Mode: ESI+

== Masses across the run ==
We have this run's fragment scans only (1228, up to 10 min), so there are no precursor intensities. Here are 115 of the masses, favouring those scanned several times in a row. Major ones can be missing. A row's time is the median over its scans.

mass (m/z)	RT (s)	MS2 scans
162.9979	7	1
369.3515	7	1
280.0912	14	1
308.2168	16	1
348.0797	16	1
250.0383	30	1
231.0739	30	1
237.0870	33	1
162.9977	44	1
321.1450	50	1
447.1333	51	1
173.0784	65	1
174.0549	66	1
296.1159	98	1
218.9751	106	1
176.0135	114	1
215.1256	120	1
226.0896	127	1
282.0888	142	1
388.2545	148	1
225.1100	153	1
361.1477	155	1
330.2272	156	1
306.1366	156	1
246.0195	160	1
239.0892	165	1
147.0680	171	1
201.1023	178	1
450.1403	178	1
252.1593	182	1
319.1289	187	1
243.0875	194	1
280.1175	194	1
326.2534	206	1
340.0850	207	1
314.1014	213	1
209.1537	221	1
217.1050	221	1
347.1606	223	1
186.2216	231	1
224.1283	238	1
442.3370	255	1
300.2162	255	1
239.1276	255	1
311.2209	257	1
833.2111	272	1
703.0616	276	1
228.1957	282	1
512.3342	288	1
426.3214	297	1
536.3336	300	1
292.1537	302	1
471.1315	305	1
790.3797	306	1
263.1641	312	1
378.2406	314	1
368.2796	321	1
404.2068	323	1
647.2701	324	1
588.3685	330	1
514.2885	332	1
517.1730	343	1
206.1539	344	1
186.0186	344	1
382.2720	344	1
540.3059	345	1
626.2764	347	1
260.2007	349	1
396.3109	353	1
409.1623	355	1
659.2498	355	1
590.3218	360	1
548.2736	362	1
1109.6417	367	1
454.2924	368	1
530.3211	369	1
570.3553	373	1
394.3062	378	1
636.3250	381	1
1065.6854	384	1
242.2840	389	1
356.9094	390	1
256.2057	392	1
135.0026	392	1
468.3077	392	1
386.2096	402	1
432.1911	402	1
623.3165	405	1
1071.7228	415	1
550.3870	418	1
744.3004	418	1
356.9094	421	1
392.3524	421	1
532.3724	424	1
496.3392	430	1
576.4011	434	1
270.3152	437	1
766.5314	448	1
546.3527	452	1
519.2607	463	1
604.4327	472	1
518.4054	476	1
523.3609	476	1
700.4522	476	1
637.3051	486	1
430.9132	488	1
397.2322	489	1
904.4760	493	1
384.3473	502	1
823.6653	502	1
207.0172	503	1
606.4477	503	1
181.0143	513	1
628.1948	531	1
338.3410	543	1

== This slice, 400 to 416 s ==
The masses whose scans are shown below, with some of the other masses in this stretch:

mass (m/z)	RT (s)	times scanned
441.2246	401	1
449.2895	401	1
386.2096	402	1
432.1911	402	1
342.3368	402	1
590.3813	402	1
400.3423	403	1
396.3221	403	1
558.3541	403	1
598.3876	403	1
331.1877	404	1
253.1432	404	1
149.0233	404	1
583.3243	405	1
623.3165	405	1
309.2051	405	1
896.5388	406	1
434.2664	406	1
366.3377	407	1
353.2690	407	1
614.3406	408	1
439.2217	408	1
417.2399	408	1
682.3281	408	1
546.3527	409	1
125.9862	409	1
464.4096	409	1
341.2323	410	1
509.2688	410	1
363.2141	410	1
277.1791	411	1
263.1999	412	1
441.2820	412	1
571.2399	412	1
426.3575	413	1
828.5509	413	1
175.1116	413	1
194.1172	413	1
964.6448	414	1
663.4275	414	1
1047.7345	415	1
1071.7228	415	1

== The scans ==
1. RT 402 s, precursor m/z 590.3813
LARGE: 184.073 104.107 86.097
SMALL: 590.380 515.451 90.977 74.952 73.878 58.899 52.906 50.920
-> C30H57NO8P+; most likely C30H56NO8P as [M+H]+. No structure assigned.
Peak assignments: m/z 86.097 C5H12N+ | m/z 104.107 C5H14NO+ | m/z 184.073 C5H15NO4P+ | m/z 590.380 precursor

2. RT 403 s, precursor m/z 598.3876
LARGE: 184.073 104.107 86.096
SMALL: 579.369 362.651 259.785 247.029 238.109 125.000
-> Fragments are those of a lysophosphatidylcholine. Mass fits LPC 24:5, C32H56NO7P, as [M+H]+.
Peak assignments: m/z 86.096 C5H12N+ | m/z 104.107 C5H14NO+ | m/z 125.000 C2H6O4P+ | m/z 184.073 C5H15NO4P+

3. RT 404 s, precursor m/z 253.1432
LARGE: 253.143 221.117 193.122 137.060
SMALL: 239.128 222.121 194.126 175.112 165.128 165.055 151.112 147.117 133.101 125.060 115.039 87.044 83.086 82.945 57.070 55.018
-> C14H21O4+; most likely C14H20O4 as [M+H]+. No structure assigned.
Peak assignments: m/z 57.070 C4H9+ | m/z 83.086 C6H11+ | m/z 115.039 C5H7O3+ | m/z 137.060 C8H9O2+ | m/z 165.055 C9H9O3+ loss of C5H12O | m/z 193.122 C12H17O2+ loss of C2H4O2 | m/z 221.117 C13H17O3+ loss of CH4O | m/z 253.143 precursor
Ranked candidates for C14H20O4 [M+H]+: COC(=O)CCC(=O)C1=C(C)C(=O)CCC1(C)C (in silico) (9%) | COC(=O)C1(C)CC2C(=O)CC1(C)C(=O)C2(C)C (7%) | other (84%)

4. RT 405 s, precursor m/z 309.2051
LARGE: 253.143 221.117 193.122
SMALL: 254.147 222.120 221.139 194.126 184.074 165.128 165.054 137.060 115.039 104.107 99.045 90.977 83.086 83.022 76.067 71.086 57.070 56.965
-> C18H29O4+; most likely C18H28O4 as [M+H]+. No structure assigned.
Peak assignments: m/z 57.070 C4H9+ | m/z 137.060 C8H9O2+ | m/z 193.122 C12H17O2+ | m/z 221.117 C13H17O3+ loss of C5H12O | m/z 253.143 C14H21O4+ loss of C4H8

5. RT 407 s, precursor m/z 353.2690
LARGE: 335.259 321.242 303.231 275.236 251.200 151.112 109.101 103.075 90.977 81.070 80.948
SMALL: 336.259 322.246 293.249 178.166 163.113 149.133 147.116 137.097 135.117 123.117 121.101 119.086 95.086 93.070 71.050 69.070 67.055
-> C21H37O4+; most likely C21H36O4 as [M+H]+. No structure assigned.
Peak assignments: m/z 67.055 C5H7+ | m/z 69.070 C5H9+ | m/z 71.050 C4H7O+ | m/z 81.070 C6H9+ | m/z 93.070 C7H9+ | m/z 95.086 C7H11+ | m/z 103.075 C5H11O2+ | m/z 109.101 C8H13+ | m/z 119.086 C9H11+ | m/z 121.101 C9H13+ | m/z 123.117 C9H15+ | m/z 135.117 C10H15+ | m/z 137.097 C9H13O+ | m/z 147.116 C11H15+ | m/z 149.133 C11H17+ | m/z 151.112 C10H15O+ | m/z 163.113 C11H15O+ | m/z 251.200 C16H27O2+ | m/z 275.236 C19H31O+ loss of C2H6O3 | m/z 293.249 C19H33O2+ loss of C2H4O2 | m/z 303.231 C20H31O2+ | m/z 321.242 C20H33O3+ loss of CH4O | m/z 335.259 C21H35O3+ loss of H2O

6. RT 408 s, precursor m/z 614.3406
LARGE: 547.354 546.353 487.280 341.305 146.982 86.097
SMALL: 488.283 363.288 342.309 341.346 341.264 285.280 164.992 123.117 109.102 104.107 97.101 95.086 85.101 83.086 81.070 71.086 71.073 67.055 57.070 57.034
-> By mass alone: 104.107 C5H14NO+, 86.097 C5H12N+, 71.086 C5H11+, 57.070 C4H9+. Possible markers: 86.097 (leucine or isoleucine immonium). Formula: undetermined. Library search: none.

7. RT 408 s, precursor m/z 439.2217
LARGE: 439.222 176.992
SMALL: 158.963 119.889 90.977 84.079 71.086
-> Best ion formula, uncertain: C21H37NaO6P+. A better scan would help confirm this.
Peak assignments: m/z 71.086 C5H11+ | m/z 176.992 C3H7NaO5P+ | m/z 439.222 precursor
Ranked candidates for C21H37O6P [M+Na]+: CPA(18:2(9Z,12Z)/0:0), CCCCCC=CCC=CCCCCCCCC(=O)OCC1COP(=O)(O)O1 (21%) | CC=CCC=CCC=CCCCCCCCCC1OCC(COP(=O)(O)O)O1 (4%) | other (75%)

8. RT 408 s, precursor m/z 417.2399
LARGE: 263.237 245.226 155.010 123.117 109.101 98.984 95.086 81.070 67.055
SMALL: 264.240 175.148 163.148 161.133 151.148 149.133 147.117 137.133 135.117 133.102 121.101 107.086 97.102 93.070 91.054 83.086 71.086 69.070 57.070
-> Best ion formula, uncertain: C21H38O6P+.
Peak assignments: m/z 67.055 C5H7+ | m/z 81.070 C6H9+ | m/z 83.086 C6H11+ | m/z 93.070 C7H9+ | m/z 95.086 C7H11+ | m/z 98.984 H4O4P+ | m/z 107.086 C8H11+ | m/z 109.101 C8H13+ | m/z 121.101 C9H13+ | m/z 123.117 C9H15+ | m/z 137.133 C10H17+ | m/z 151.148 C11H19+ | m/z 155.010 C3H8O5P+ | m/z 161.133 C12H17+ | m/z 163.148 C12H19+ | m/z 175.148 C13H19+ | m/z 245.226 C18H29+ | m/z 263.237 C18H31O+
Ranked candidates for C21H37O6P [M+H]+: CPA(18:2(9Z,12Z)/0:0), CCCCCC=CCC=CCCCCCCCC(=O)OCC1COP(=O)(O)O1 (43%) | other (57%)

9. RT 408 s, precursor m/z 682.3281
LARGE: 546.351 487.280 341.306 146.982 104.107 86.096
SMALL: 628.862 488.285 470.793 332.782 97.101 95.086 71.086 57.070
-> By mass alone: 104.107 C5H14NO+, 86.096 C5H12N+, 57.070 C4H9+. Possible markers: 104.107 (choline), 86.096 (leucine or isoleucine immonium). Formula: undetermined. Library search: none.

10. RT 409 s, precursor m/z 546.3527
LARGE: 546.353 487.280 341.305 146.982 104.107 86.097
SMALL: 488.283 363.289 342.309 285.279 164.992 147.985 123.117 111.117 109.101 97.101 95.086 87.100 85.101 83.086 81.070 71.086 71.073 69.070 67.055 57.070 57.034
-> Composition C26H54NNaO7P+; not identified further.
Peak assignments: m/z 57.070 C4H9+ | m/z 71.086 C5H11+ | m/z 85.101 C6H13+ | m/z 86.097 C5H12N+ | m/z 95.086 C7H11+ | m/z 104.107 C5H14NO+ | m/z 146.982 C2H5NaO4P+ | m/z 341.305 C21H41O3+ | m/z 487.280 C23H45NaO7P+ loss of C3H9N | m/z 546.353 precursor

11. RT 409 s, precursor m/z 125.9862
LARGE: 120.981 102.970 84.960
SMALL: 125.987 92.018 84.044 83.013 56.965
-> Probably not a sample metabolite as such: calcium adduct ion, CaC3H4NO2+.

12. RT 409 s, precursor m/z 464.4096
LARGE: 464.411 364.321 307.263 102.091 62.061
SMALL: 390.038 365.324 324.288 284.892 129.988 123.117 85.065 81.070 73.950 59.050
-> C29H54NO3+; most likely C29H53NO3 as [M+H]+. No structure assigned. Likely class: Fatty Acyls.
Peak assignments: m/z 59.050 C3H7O+ | m/z 62.061 C2H8NO+ | m/z 81.070 C6H9+ | m/z 85.065 C5H9O+ | m/z 102.091 C5H12NO+ | m/z 123.117 C9H15+ | m/z 307.263 C20H35O2+ | m/z 364.321 C23H42NO2+ | m/z 464.411 precursor
Ranked candidates for C29H53NO3 [M+H]+: CCCCCC=CCC=CCCCCCCCC(=O)OCCN1C(C)(C)CC(O)CC1(C)C (in silico) (20%) | other (80%)

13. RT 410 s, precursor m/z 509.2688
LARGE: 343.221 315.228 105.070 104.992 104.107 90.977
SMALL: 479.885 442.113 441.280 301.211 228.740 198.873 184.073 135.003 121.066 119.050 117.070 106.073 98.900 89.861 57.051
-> By mass alone: 105.070 C8H9+, 104.107 C5H14NO+. Formula: undetermined. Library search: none.

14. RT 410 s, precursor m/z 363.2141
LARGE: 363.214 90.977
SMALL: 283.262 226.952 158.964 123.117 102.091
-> Best ion formula, uncertain: C19H32NaO5+. This ion alone may not settle the call.

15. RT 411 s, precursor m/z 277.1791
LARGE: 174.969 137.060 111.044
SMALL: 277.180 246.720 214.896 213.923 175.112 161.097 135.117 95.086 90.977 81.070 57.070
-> Tentatively shogaol, CCCCCC=CC(=O)CCc1ccc(O)c(OC)c1 or a related isomer (C17H24O3, [M+H]+).
Peak assignments: m/z 57.070 C4H9+ | m/z 81.070 C6H9+ | m/z 95.086 C7H11+ | m/z 111.044 C6H7O2+ | m/z 137.060 C8H9O2+ | m/z 277.180 precursor
Ranked candidates for C17H24O3 [M+H]+: shogaol, CCCCCC=CC(=O)CCc1ccc(O)c(OC)c1 (22%) | 2-(4-hydroxyphenyl)ethenyl nonanoate, CCCCCCCCC(=O)OC=Cc1ccc(O)cc1 (5%) | other (73%)

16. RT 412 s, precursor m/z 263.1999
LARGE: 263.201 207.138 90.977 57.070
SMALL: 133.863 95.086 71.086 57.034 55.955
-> C17H27O2+; most likely C17H26O2 as [M+H]+. No structure assigned.
Peak assignments: m/z 57.034 C3H5O+ | m/z 57.070 C4H9+ | m/z 71.086 C5H11+ | m/z 95.086 C7H11+ | m/z 207.138 C13H19O2+ loss of C4H8 | m/z 263.201 precursor
Ranked candidates for C17H26O2 [M+H]+: 1-(3,5-ditert-butyl-4-hydroxyphenyl)propan-1-one, CCC(=O)c1cc(C(C)(C)C)c(O)c(C(C)(C)C)c1 (48%) | other (52%)

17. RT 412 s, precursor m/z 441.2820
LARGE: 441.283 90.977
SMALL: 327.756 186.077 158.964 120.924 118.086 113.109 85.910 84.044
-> Composition C22H42NaO7+; not identified further. This ion alone may not settle the call.

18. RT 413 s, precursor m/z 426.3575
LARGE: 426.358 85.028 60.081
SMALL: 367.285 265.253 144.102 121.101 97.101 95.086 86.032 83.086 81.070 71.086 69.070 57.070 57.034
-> Composition C25H48NO4+; not identified further.
Peak assignments: m/z 60.081 C3H10N+ | m/z 85.028 C4H5O2+ | m/z 426.358 precursor

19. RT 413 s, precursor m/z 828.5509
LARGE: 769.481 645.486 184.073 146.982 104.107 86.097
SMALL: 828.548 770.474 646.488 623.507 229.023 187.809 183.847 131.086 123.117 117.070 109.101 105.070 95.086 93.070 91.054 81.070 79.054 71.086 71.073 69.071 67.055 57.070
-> C46H80NNaO8P+; most likely C46H80NO8P as [M+Na]+. No structure assigned.
Peak assignments: m/z 57.070 C4H9+ | m/z 79.054 C6H7+ | m/z 81.070 C6H9+ | m/z 86.097 C5H12N+ | m/z 91.054 C7H7+ | m/z 95.086 C7H11+ | m/z 104.107 C5H14NO+ | m/z 146.982 C2H5NaO4P+ | m/z 769.481 C43H71NaO8P+ loss of C3H9N | m/z 828.548 precursor

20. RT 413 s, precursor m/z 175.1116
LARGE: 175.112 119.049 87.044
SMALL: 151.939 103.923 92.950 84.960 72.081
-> Best ion formula, uncertain: C12H15O+. Possibly formed in the source.
Peak assignments: m/z 119.049 C8H7O+ loss of C4H8 | m/z 175.112 precursor

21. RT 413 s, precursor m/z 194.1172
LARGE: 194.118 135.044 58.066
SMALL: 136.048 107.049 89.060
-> Tentatively (4-carboxyphenyl)methyl-trimethylazanium, C[N+](C)(C)Cc1ccc(C(=O)O)cc1 (C11H16NO2, [M]+).
Peak assignments: m/z 58.066 C3H8N+ | m/z 107.049 C7H7O+ loss of C4H9NO | m/z 135.044 C8H7O2+ loss of C3H9N | m/z 194.118 precursor
Ranked candidates for C11H16NO2 [M]+: (4-carboxyphenyl)methyl-trimethylazanium, C[N+](C)(C)Cc1ccc(C(=O)O)cc1 (58%) | (3-carboxyphenyl)methyl-trimethylazanium, C[N+](C)(C)Cc1cccc(C(=O)O)c1 (6%) | other (36%)

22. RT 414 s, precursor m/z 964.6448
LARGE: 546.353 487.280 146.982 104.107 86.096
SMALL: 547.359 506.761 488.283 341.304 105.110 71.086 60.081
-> Best ion formula, uncertain: C46H97N2O14P2+. The selected precursor is its M+1 isotope peak.

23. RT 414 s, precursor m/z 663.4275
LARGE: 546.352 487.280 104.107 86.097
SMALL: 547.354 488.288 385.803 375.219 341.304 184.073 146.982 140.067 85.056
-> By mass alone: 104.107 C5H14NO+, 86.097 C5H12N+. Possible markers: 104.107 (choline). Formula: undetermined. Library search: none.

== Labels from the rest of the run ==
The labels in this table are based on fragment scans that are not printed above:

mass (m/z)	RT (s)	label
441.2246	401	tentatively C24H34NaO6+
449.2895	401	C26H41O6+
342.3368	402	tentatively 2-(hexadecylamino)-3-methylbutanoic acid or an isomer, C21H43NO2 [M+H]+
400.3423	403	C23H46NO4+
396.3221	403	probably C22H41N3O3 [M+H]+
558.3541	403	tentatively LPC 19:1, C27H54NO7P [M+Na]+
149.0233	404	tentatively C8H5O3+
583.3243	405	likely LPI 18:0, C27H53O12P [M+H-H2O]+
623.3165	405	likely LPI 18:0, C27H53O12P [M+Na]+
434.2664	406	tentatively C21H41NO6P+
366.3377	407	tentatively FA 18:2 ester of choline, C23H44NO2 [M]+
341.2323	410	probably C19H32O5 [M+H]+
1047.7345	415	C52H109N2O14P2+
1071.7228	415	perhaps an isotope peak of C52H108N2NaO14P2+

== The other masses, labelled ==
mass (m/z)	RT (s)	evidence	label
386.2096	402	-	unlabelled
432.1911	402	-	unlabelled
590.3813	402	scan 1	probably C30H56NO8P [M+H]+
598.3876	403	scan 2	LPC 24:5, C32H56NO7P [M+H]+
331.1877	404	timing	probably [M+Na]+ of the molecule that gives 309.2051 (C18H28O4)
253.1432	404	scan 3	probably C14H20O4 [M+H]+
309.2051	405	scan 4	probably C18H28O4 [M+H]+
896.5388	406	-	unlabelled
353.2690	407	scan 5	probably C21H36O4 [M+H]+
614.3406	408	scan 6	unlabelled
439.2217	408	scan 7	tentatively C21H37NaO6P+
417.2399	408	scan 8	tentatively C21H38O6P+
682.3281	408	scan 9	unlabelled
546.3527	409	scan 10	C26H54NNaO7P+
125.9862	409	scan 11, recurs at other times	probably a calcium adduct ion (perhaps background, or a peak's tail)
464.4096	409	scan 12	probably C29H53NO3 [M+H]+
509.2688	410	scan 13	unlabelled
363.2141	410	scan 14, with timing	probably [M+Na]+ of the molecule that gives 341.2323 (C19H32O5)
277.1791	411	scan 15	tentatively shogaol or an isomer, C17H24O3 [M+H]+
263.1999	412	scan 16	probably C17H26O2 [M+H]+
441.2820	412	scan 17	probably C22H42NaO7+
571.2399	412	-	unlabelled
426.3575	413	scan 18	C25H48NO4+
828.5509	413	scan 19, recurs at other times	probably C46H80NO8P [M+Na]+ (perhaps background, or a peak's tail)
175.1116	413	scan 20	tentatively C12H15O+
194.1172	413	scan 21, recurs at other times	tentatively (4-carboxyphenyl)methyl-trimethylazanium, C11H16NO2 [M]+, usually a lab contaminant (perhaps background, or a peak's tail)
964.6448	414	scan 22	perhaps an isotope peak of C46H97N2O14P2+
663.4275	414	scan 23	unlabelled

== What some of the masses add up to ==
- At 405 s, 2 masses probably come from one molecule, C18H28O4: 309.2051 [M+H]+ and 331.1877 [M+Na]+.
- At 410 s, 2 masses probably come from one molecule, C19H32O5: 341.2323 [M+H]+ and 363.2141 [M+Na]+.